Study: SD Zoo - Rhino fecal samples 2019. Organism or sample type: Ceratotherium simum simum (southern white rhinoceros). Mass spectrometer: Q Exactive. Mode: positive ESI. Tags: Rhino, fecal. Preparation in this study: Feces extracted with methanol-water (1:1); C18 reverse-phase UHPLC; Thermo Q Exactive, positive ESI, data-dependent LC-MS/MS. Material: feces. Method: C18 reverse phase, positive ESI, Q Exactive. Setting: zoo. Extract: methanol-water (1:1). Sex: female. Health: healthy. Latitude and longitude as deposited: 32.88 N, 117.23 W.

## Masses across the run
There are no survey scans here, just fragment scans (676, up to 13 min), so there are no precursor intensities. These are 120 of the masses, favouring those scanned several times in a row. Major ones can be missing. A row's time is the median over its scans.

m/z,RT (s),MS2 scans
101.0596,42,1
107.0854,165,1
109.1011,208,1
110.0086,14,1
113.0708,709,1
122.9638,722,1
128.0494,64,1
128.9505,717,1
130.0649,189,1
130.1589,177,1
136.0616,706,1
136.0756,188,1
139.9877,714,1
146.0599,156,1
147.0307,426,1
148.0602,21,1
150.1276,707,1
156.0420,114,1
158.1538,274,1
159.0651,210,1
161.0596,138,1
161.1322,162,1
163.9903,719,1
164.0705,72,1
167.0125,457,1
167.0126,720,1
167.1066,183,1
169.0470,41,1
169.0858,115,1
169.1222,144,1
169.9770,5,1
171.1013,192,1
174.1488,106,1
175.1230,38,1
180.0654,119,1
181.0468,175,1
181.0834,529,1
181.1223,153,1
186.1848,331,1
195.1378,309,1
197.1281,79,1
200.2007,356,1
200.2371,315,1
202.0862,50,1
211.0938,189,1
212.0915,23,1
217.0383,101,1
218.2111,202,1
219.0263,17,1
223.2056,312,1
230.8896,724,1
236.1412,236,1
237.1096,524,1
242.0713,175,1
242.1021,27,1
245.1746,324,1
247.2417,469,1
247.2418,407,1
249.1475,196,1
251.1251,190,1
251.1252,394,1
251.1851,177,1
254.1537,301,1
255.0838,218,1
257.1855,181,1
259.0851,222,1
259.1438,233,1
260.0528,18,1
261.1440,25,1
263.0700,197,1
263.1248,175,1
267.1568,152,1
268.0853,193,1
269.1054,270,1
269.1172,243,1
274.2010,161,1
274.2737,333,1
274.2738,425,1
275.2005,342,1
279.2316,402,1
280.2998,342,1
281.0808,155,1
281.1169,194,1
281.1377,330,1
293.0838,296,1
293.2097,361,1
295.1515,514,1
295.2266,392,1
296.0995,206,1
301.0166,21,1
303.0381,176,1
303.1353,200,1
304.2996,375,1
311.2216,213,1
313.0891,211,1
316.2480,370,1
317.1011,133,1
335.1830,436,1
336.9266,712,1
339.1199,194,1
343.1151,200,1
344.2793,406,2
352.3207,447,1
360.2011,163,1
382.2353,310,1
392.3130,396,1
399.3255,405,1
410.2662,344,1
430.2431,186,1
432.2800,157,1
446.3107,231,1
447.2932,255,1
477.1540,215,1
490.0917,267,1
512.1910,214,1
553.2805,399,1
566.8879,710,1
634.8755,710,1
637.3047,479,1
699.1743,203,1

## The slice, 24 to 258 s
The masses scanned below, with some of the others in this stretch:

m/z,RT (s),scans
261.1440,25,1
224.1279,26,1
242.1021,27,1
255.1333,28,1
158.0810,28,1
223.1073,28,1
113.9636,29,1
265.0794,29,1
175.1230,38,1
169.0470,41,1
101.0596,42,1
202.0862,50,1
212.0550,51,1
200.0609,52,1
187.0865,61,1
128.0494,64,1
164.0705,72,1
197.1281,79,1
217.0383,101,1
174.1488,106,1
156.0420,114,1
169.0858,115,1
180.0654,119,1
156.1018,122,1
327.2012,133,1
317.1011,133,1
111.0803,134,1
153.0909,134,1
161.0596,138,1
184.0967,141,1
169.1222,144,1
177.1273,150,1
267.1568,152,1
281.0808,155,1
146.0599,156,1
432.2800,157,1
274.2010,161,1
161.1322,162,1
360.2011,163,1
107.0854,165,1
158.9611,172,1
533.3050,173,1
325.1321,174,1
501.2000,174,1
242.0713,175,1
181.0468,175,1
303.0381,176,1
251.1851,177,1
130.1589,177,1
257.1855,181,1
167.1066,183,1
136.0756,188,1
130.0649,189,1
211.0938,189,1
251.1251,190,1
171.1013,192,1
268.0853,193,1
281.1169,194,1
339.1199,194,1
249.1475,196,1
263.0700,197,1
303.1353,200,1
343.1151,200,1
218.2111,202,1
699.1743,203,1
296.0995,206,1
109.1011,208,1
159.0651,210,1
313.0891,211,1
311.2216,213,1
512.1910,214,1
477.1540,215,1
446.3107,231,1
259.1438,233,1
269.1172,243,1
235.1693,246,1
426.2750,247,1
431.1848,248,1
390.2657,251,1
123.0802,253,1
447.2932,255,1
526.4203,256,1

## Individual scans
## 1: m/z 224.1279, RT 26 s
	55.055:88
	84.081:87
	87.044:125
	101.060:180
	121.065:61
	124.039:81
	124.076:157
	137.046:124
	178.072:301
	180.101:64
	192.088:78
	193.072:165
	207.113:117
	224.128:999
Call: Tentative composition C12H18NO3+.
Peak assignments: 55.055 C4H7+ | 84.081 C5H10N+ | 87.044 C4H7O2+ | 101.060 C5H9O2+ | 121.065 C8H9O+ | 124.039 C6H6NO2+ | 124.076 C7H10NO+ | 180.101 C10H14NO2+ (loss of C2H4O) | 224.128 C12H18NO3+ (precursor)

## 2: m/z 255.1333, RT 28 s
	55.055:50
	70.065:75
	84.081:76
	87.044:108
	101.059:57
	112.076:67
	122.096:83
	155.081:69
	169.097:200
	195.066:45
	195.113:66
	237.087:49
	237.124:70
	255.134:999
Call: The ion is C12H19N2O4+. A better scan would help confirm this.
Ranked candidates for C12H18N2O4 [M+H]+: Pyridosine, Cc1cc(=O)c(O)cn1CCCCC(N)C(=O)O: 0.15 | Furosine, NC(CCCCNCC(=O)c1ccco1)C(=O)O: 0.09 | other: 0.76
Peak assignments: 55.055 C4H7+ | 70.065 C4H8N+ | 84.081 C5H10N+ | 87.044 C4H7O2+ | 101.059 C5H9O2+ | 112.076 C6H10NO+ | 122.096 C8H12N+ | 155.081 C7H11N2O2+ | 169.097 C8H13N2O2+ (loss of C4H6O2) | 195.066 C10H11O4+ (loss of C2H8N2) | 195.113 C10H15N2O2+ (loss of C2H4O2) | 237.124 C12H17N2O3+ (loss of H2O) | 255.134 C12H19N2O4+ (precursor)

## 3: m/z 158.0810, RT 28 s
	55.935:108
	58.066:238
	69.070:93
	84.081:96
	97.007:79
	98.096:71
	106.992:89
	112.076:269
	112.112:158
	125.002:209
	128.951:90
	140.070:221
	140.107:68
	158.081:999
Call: C7H12NO3+; most likely C7H11NO3 as [M+H]+. No structure assigned.
Peak assignments: 58.066 C3H8N+ | 69.070 C5H9+ (loss of C2H3NO3) | 84.081 C5H10N+ (loss of C2H2O3) | 112.076 C6H10NO+ (loss of CH2O2) | 140.070 C7H10NO2+ (loss of H2O) | 158.081 C7H12NO3+ (precursor)

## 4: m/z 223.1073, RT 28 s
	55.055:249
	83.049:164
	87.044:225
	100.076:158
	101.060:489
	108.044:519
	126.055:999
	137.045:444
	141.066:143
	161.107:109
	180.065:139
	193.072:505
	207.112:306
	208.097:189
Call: Tentative composition C11H15N2O3+.
Peak assignments: 55.055 C4H7+ | 83.049 C5H7O+ | 87.044 C4H7O2+ | 100.076 C5H10NO+ | 101.060 C5H9O2+ | 108.044 C6H6NO+ | 126.055 C6H8NO2+ (loss of C5H7NO) | 141.066 C6H9N2O2+ (loss of C5H6O) | 161.107 C10H13N2+ (loss of CH2O3) | 180.065 C9H10NO3+ (loss of C2H5N)

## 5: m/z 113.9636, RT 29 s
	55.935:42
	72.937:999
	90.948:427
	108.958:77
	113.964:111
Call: Reads as iron adduct ion (FeC2H4NO+).

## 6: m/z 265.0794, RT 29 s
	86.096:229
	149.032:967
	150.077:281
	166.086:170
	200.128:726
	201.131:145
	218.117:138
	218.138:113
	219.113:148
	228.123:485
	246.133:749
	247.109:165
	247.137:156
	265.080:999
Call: Likely Thymidine, Cc1cn(C2CC(O)C(CO)O2)c(=O)[nH]c1=O (C10H14N2O5, [M+Na]+).

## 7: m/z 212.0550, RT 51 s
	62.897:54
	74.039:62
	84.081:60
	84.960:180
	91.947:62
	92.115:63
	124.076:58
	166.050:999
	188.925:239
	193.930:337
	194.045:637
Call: C9H10NO5+; most likely C9H9NO5 as [M+H]+. No structure assigned.
Ranked candidates for C9H9NO5 [M+H]+: DIMBOA, COc1ccc2c(c1)OC(O)C(=O)N2O: 0.35 | 4-(3,5-dihydroxy-2-pyridinyl)-4-oxobutanoic acid, O=C(O)CCC(=O)c1ncc(O)cc1O: 0.04 | O=C(O)CNc1cc(C(=O)O)ccc1O (in silico): 0.03 | other: 0.58
Peak assignments: 124.076 C7H10NO+ (loss of C2O4) | 166.050 C8H8NO3+ (loss of CH2O2) | 194.045 C9H8NO4+ (loss of H2O)

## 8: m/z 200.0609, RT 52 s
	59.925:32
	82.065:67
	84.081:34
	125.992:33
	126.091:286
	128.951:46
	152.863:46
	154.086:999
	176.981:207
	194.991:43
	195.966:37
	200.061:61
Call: By mass alone: 154.086 C8H12NO2+, 126.091 C7H12NO+.

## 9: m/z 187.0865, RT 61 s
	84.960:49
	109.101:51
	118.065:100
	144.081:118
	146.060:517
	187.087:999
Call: The ion is C11H11N2O+.
Peak assignments: 118.065 C8H8N+ (loss of C3H3NO) | 144.081 C10H10N+ (loss of HNCO) | 146.060 C9H8NO+ (loss of C2H3N) | 187.087 C11H11N2O+ (precursor)

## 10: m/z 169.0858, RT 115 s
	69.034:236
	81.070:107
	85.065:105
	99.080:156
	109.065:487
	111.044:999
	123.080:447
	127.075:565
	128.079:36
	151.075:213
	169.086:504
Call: C9H13O3+; most likely C9H12O3 as [M+H]+. No structure assigned.
Ranked candidates for C9H12O3 [M+H]+: 3-methyl-2-(3-oxobutyl)-2H-furan-5-one, CC(=O)CCC1OC(=O)C=C1C: 0.40 | 3,5-dimethyl-5-(2-oxopropyl)furan-2-one, CC(=O)CC1(C)C=C(C)C(=O)O1: 0.10 | CC(=O)CCC1=C(C)COC1=O (in silico): 0.05 | other: 0.45
Peak assignments: 69.034 C4H5O+ | 81.070 C6H9+ (loss of C3H4O3) | 85.065 C5H9O+ (loss of C4H4O2) | 99.080 C6H11O+ (loss of C3H2O2) | 109.065 C7H9O+ (loss of C2H4O2) | 111.044 C6H7O2+ (loss of C3H6O) | 123.080 C8H11O+ (loss of CH2O2) | 127.075 C7H11O2+ (loss of C2H2O) | 151.075 C9H11O2+ (loss of H2O) | 169.086 C9H13O3+ (precursor)

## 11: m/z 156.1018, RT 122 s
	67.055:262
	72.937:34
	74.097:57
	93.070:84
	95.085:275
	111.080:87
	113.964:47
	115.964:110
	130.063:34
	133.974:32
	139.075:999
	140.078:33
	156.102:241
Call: The ion is C8H14NO2+.
Peak assignments: 67.055 C5H7+ (loss of C3H7NO2) | 74.097 C4H12N+ (loss of C4H2O2) | 93.070 C7H9+ (loss of CH5NO2) | 95.085 C7H11+ (loss of CH3NO2) | 111.080 C7H11O+ (loss of CH3NO) | 139.075 C8H11O2+ (loss of NH3) | 156.102 C8H14NO2+ (precursor)

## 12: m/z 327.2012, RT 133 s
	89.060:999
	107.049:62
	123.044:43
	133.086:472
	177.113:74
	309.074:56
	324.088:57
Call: C14H30O8, seen as [M+H]+; assigned to heptaethylene glycol, OCCOCCOCCOCCOCCOCCOCCO. Likely class: Organooxygen compounds.
Ranked candidates for C14H30O8 [M+H]+: heptaethylene glycol, OCCOCCOCCOCCOCCOCCOCCO: 0.96 | other: 0.04
Peak assignments: 89.060 C4H9O2+ (*CCOCCO) | 107.049 C7H7O+ | 123.044 C7H7O2+ | 133.086 C6H13O3+ (*CCOCCOCCO) | 177.113 C8H17O4+ (*CCOCCOCCOCCO)

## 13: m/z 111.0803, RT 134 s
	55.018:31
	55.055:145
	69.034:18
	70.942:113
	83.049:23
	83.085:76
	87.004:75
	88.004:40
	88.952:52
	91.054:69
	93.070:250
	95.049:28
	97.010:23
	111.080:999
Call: The ion is C7H11O+.
Peak assignments: 55.018 C3H3O+ (loss of C4H8) | 55.055 C4H7+ (loss of C3H4O) | 69.034 C4H5O+ (loss of C3H6) | 83.049 C5H7O+ (loss of C2H4) | 83.085 C6H11+ (loss of CO) | 93.070 C7H9+ (loss of H2O) | 95.049 C6H7O+ (loss of CH4) | 111.080 C7H11O+ (precursor)

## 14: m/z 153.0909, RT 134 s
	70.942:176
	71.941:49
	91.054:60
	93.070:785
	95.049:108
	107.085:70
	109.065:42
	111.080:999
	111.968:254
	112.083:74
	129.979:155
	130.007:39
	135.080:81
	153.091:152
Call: The ion is C9H13O2+.
Peak assignments: 91.054 C7H7+ (loss of C2H6O2) | 93.070 C7H9+ (loss of C2H4O2) | 95.049 C6H7O+ (loss of C3H6O) | 107.085 C8H11+ (loss of CH2O2) | 109.065 C7H9O+ (loss of C2H4O) | 111.080 C7H11O+ (loss of C2H2O) | 135.080 C9H11O+ (loss of H2O) | 153.091 C9H13O2+ (precursor)

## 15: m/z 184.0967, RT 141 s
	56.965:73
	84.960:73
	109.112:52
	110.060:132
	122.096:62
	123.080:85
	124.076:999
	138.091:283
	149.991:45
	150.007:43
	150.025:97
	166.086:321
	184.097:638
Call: C9H14NO3+; most likely C9H13NO3 as [M+H]+. No structure assigned.
Ranked candidates for C9H13NO3 [M+H]+: CC1(C)OC(=O)C2C(=O)NCCC21: 0.07 | O=C(O)CC12CCCN1C(=O)CC2 (in silico): 0.04 | other: 0.89
Peak assignments: 110.060 C6H8NO+ (loss of C3H6O2) | 122.096 C8H12N+ (loss of CH2O3) | 123.080 C8H11O+ (loss of CH3NO2) | 124.076 C7H10NO+ (loss of C2H4O2) | 138.091 C8H12NO+ (loss of CH2O2) | 166.086 C9H12NO2+ (loss of H2O) | 184.097 C9H14NO3+ (precursor)

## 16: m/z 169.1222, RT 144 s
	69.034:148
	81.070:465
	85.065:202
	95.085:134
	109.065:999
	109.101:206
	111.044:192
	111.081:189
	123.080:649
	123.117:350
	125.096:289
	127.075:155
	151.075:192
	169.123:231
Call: The ion is C10H17O2+.
Peak assignments: 69.034 C4H5O+ | 81.070 C6H9+ (loss of C4H8O2) | 85.065 C5H9O+ (loss of C5H8O) | 95.085 C7H11+ (loss of C3H6O2) | 109.065 C7H9O+ (loss of C3H8O) | 109.101 C8H13+ (loss of C2H4O2) | 111.044 C6H7O2+ (loss of C4H10) | 111.081 C7H11O+ (loss of C3H6O) | 123.080 C8H11O+ (loss of C2H6O) | 123.117 C9H15+ (loss of CH2O2) | 125.096 C8H13O+ (loss of C2H4O) | 127.075 C7H11O2+ (loss of C3H6) | 169.123 C10H17O2+ (precursor)

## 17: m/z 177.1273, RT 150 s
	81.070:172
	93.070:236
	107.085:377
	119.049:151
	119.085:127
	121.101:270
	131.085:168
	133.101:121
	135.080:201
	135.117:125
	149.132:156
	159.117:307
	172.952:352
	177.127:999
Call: The ion is C12H17O+.
Peak assignments: 81.070 C6H9+ (loss of C6H8O) | 93.070 C7H9+ (loss of C5H8O) | 107.085 C8H11+ (loss of C4H6O) | 119.049 C8H7O+ (loss of C4H10) | 119.085 C9H11+ (loss of C3H6O) | 121.101 C9H13+ (loss of C3H4O) | 131.085 C10H11+ (loss of C2H6O) | 133.101 C10H13+ (loss of C2H4O) | 135.080 C9H11O+ (loss of C3H6) | 135.117 C10H15+ (loss of C2H2O) | 149.132 C11H17+ (loss of CO) | 159.117 C12H15+ (loss of H2O) | 177.127 C12H17O+ (precursor)

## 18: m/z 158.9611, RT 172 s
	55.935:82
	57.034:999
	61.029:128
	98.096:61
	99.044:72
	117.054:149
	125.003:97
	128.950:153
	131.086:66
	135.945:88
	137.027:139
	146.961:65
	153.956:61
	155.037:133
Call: Likely inorganic or metal-containing ion.

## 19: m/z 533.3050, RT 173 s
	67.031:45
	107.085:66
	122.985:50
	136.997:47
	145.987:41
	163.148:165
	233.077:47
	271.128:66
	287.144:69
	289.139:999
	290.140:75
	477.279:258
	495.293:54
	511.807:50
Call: By mass alone: 163.148 C12H19+, 107.085 C8H11+.

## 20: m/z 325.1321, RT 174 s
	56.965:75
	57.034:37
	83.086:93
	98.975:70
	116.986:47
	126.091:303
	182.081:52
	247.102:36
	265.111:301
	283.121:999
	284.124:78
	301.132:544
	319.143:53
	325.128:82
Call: Neutral losses: C2H2O to 283.121, C2H4O2 to 265.111. By mass alone: 126.091 C7H12NO+, 83.086 C6H11+.

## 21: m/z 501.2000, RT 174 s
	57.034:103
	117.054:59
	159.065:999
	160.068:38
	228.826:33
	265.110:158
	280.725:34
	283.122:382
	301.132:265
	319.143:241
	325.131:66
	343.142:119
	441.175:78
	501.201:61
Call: Tentative composition C27H30N2NaO6+. This ion alone may not settle the call.
Peak assignments: 57.034 C3H5O+ | 117.054 C5H9O3+ | 159.065 C7H11O4+ | 265.110 C17H15NO2+• | 319.143 C18H20N2NaO2+ | 325.131 C20H18N2NaO+ | 343.142 C20H20N2NaO2+ | 501.201 C27H30N2NaO6+ (precursor)

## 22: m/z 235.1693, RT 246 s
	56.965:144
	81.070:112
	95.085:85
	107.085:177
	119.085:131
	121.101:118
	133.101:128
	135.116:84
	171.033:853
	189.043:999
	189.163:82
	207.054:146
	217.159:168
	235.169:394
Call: The ion is C15H23O2+. Some main peaks are unassigned, so the spectrum may be mixed.

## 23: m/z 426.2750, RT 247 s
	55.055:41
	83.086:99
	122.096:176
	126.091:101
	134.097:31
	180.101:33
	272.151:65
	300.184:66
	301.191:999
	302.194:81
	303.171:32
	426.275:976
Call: Tentative composition C25H36N3O3+.
Peak assignments: 55.055 C4H7+ | 83.086 C6H11+ | 122.096 C8H12N+ | 126.091 C7H12NO+ | 301.191 C18H25N2O2+ | 426.275 C25H36N3O3+ (precursor)

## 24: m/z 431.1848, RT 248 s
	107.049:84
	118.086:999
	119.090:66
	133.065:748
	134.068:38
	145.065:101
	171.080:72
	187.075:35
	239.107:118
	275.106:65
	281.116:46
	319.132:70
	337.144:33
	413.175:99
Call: The ion is C27H27O5+. A better scan would help confirm this. Some main peaks are unassigned, so the spectrum may be mixed.

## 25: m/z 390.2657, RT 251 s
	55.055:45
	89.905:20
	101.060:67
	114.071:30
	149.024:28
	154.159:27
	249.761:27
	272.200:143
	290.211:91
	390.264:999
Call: By mass alone: 154.159 C10H20N+, 101.060 C5H9O2+, 55.055 C4H7+.

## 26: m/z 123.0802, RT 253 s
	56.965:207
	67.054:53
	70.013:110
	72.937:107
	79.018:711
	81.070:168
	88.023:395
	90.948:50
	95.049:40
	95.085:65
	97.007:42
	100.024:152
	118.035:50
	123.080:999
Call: C8H11O+; most likely C8H10O as [M+H]+. No structure assigned.

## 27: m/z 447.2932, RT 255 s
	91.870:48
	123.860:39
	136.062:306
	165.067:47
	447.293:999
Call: Tentative composition C21H44NaO8+. This ion alone may not settle the call.

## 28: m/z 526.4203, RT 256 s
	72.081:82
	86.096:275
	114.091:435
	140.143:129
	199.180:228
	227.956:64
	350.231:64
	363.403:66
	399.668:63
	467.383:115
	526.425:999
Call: Ranked ion formulas (unconfirmed): C29H56N3O5+, score 0.53. Top candidate: [M+H]+ of C29H55N3O5. If C29H56N3O5+: assigned product ions: 467.383 C27H51N2O4+, 199.180 C11H23N2O+, 140.143 C9H18N+, 114.091 C6H12NO+, 86.096 C5H12N+, 72.081 C4H10N+.

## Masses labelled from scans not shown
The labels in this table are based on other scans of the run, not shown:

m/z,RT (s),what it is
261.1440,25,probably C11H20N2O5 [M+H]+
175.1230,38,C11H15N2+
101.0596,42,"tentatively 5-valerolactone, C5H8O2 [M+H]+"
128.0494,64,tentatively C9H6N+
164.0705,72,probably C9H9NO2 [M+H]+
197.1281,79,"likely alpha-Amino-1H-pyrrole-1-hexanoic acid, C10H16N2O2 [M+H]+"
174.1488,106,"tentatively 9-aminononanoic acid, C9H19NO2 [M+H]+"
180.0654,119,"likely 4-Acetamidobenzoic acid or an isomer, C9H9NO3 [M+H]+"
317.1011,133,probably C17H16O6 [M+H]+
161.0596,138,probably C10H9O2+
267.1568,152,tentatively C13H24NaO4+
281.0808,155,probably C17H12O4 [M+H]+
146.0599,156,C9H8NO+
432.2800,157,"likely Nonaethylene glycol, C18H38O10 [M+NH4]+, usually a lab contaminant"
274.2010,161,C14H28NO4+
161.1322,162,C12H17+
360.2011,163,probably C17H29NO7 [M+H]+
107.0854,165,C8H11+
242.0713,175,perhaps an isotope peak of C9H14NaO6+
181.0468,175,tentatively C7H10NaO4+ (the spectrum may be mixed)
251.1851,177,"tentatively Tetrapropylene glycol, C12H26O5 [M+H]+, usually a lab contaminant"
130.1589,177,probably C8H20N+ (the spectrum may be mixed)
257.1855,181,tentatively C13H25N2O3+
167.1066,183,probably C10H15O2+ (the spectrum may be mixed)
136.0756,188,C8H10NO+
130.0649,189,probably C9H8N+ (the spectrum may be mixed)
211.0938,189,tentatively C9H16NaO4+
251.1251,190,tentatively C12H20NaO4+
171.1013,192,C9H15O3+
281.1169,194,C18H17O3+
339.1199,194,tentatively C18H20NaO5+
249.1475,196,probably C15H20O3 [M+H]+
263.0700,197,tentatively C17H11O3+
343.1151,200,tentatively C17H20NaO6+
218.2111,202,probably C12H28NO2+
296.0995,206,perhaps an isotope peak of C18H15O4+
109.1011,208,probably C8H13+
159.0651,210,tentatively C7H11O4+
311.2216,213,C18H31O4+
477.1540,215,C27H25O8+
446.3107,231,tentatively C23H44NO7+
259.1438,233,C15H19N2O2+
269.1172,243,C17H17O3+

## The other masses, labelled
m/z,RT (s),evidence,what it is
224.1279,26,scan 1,tentatively C12H18NO3+
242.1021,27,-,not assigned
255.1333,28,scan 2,probably C12H19N2O4+
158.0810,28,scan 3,probably C7H11NO3 [M+H]+
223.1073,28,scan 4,tentatively C11H15N2O3+
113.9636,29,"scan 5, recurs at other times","probably an iron adduct ion (perhaps background, or a peak's tail)"
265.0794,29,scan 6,"likely Thymidine, C10H14N2O5 [M+Na]+"
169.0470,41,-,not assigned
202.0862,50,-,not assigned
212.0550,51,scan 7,probably C9H9NO5 [M+H]+
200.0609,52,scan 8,not assigned
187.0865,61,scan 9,C11H11N2O+
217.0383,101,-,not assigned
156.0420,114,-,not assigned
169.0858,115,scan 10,probably C9H12O3 [M+H]+
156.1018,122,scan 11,C8H14NO2+
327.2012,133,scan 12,"heptaethylene glycol, C14H30O8 [M+H]+, usually a lab contaminant"
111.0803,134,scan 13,C7H11O+
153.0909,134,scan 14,C9H13O2+
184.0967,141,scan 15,probably C9H13NO3 [M+H]+
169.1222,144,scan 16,C10H17O2+
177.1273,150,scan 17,C12H17O+
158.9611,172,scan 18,probably an inorganic or metal-containing ion
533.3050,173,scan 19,not assigned
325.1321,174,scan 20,not assigned
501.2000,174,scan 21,tentatively C27H30N2NaO6+
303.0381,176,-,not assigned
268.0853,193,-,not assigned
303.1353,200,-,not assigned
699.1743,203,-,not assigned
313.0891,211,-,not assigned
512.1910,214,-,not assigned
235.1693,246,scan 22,probably C15H23O2+ (the spectrum may be mixed)
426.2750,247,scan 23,tentatively C25H36N3O3+
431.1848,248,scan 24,probably C27H27O5+ (the spectrum may be mixed)
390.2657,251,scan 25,not assigned
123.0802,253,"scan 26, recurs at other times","probably C8H10O [M+H]+ (perhaps background, or a peak's tail)"
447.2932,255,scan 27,tentatively C21H44NaO8+
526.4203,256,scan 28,not assigned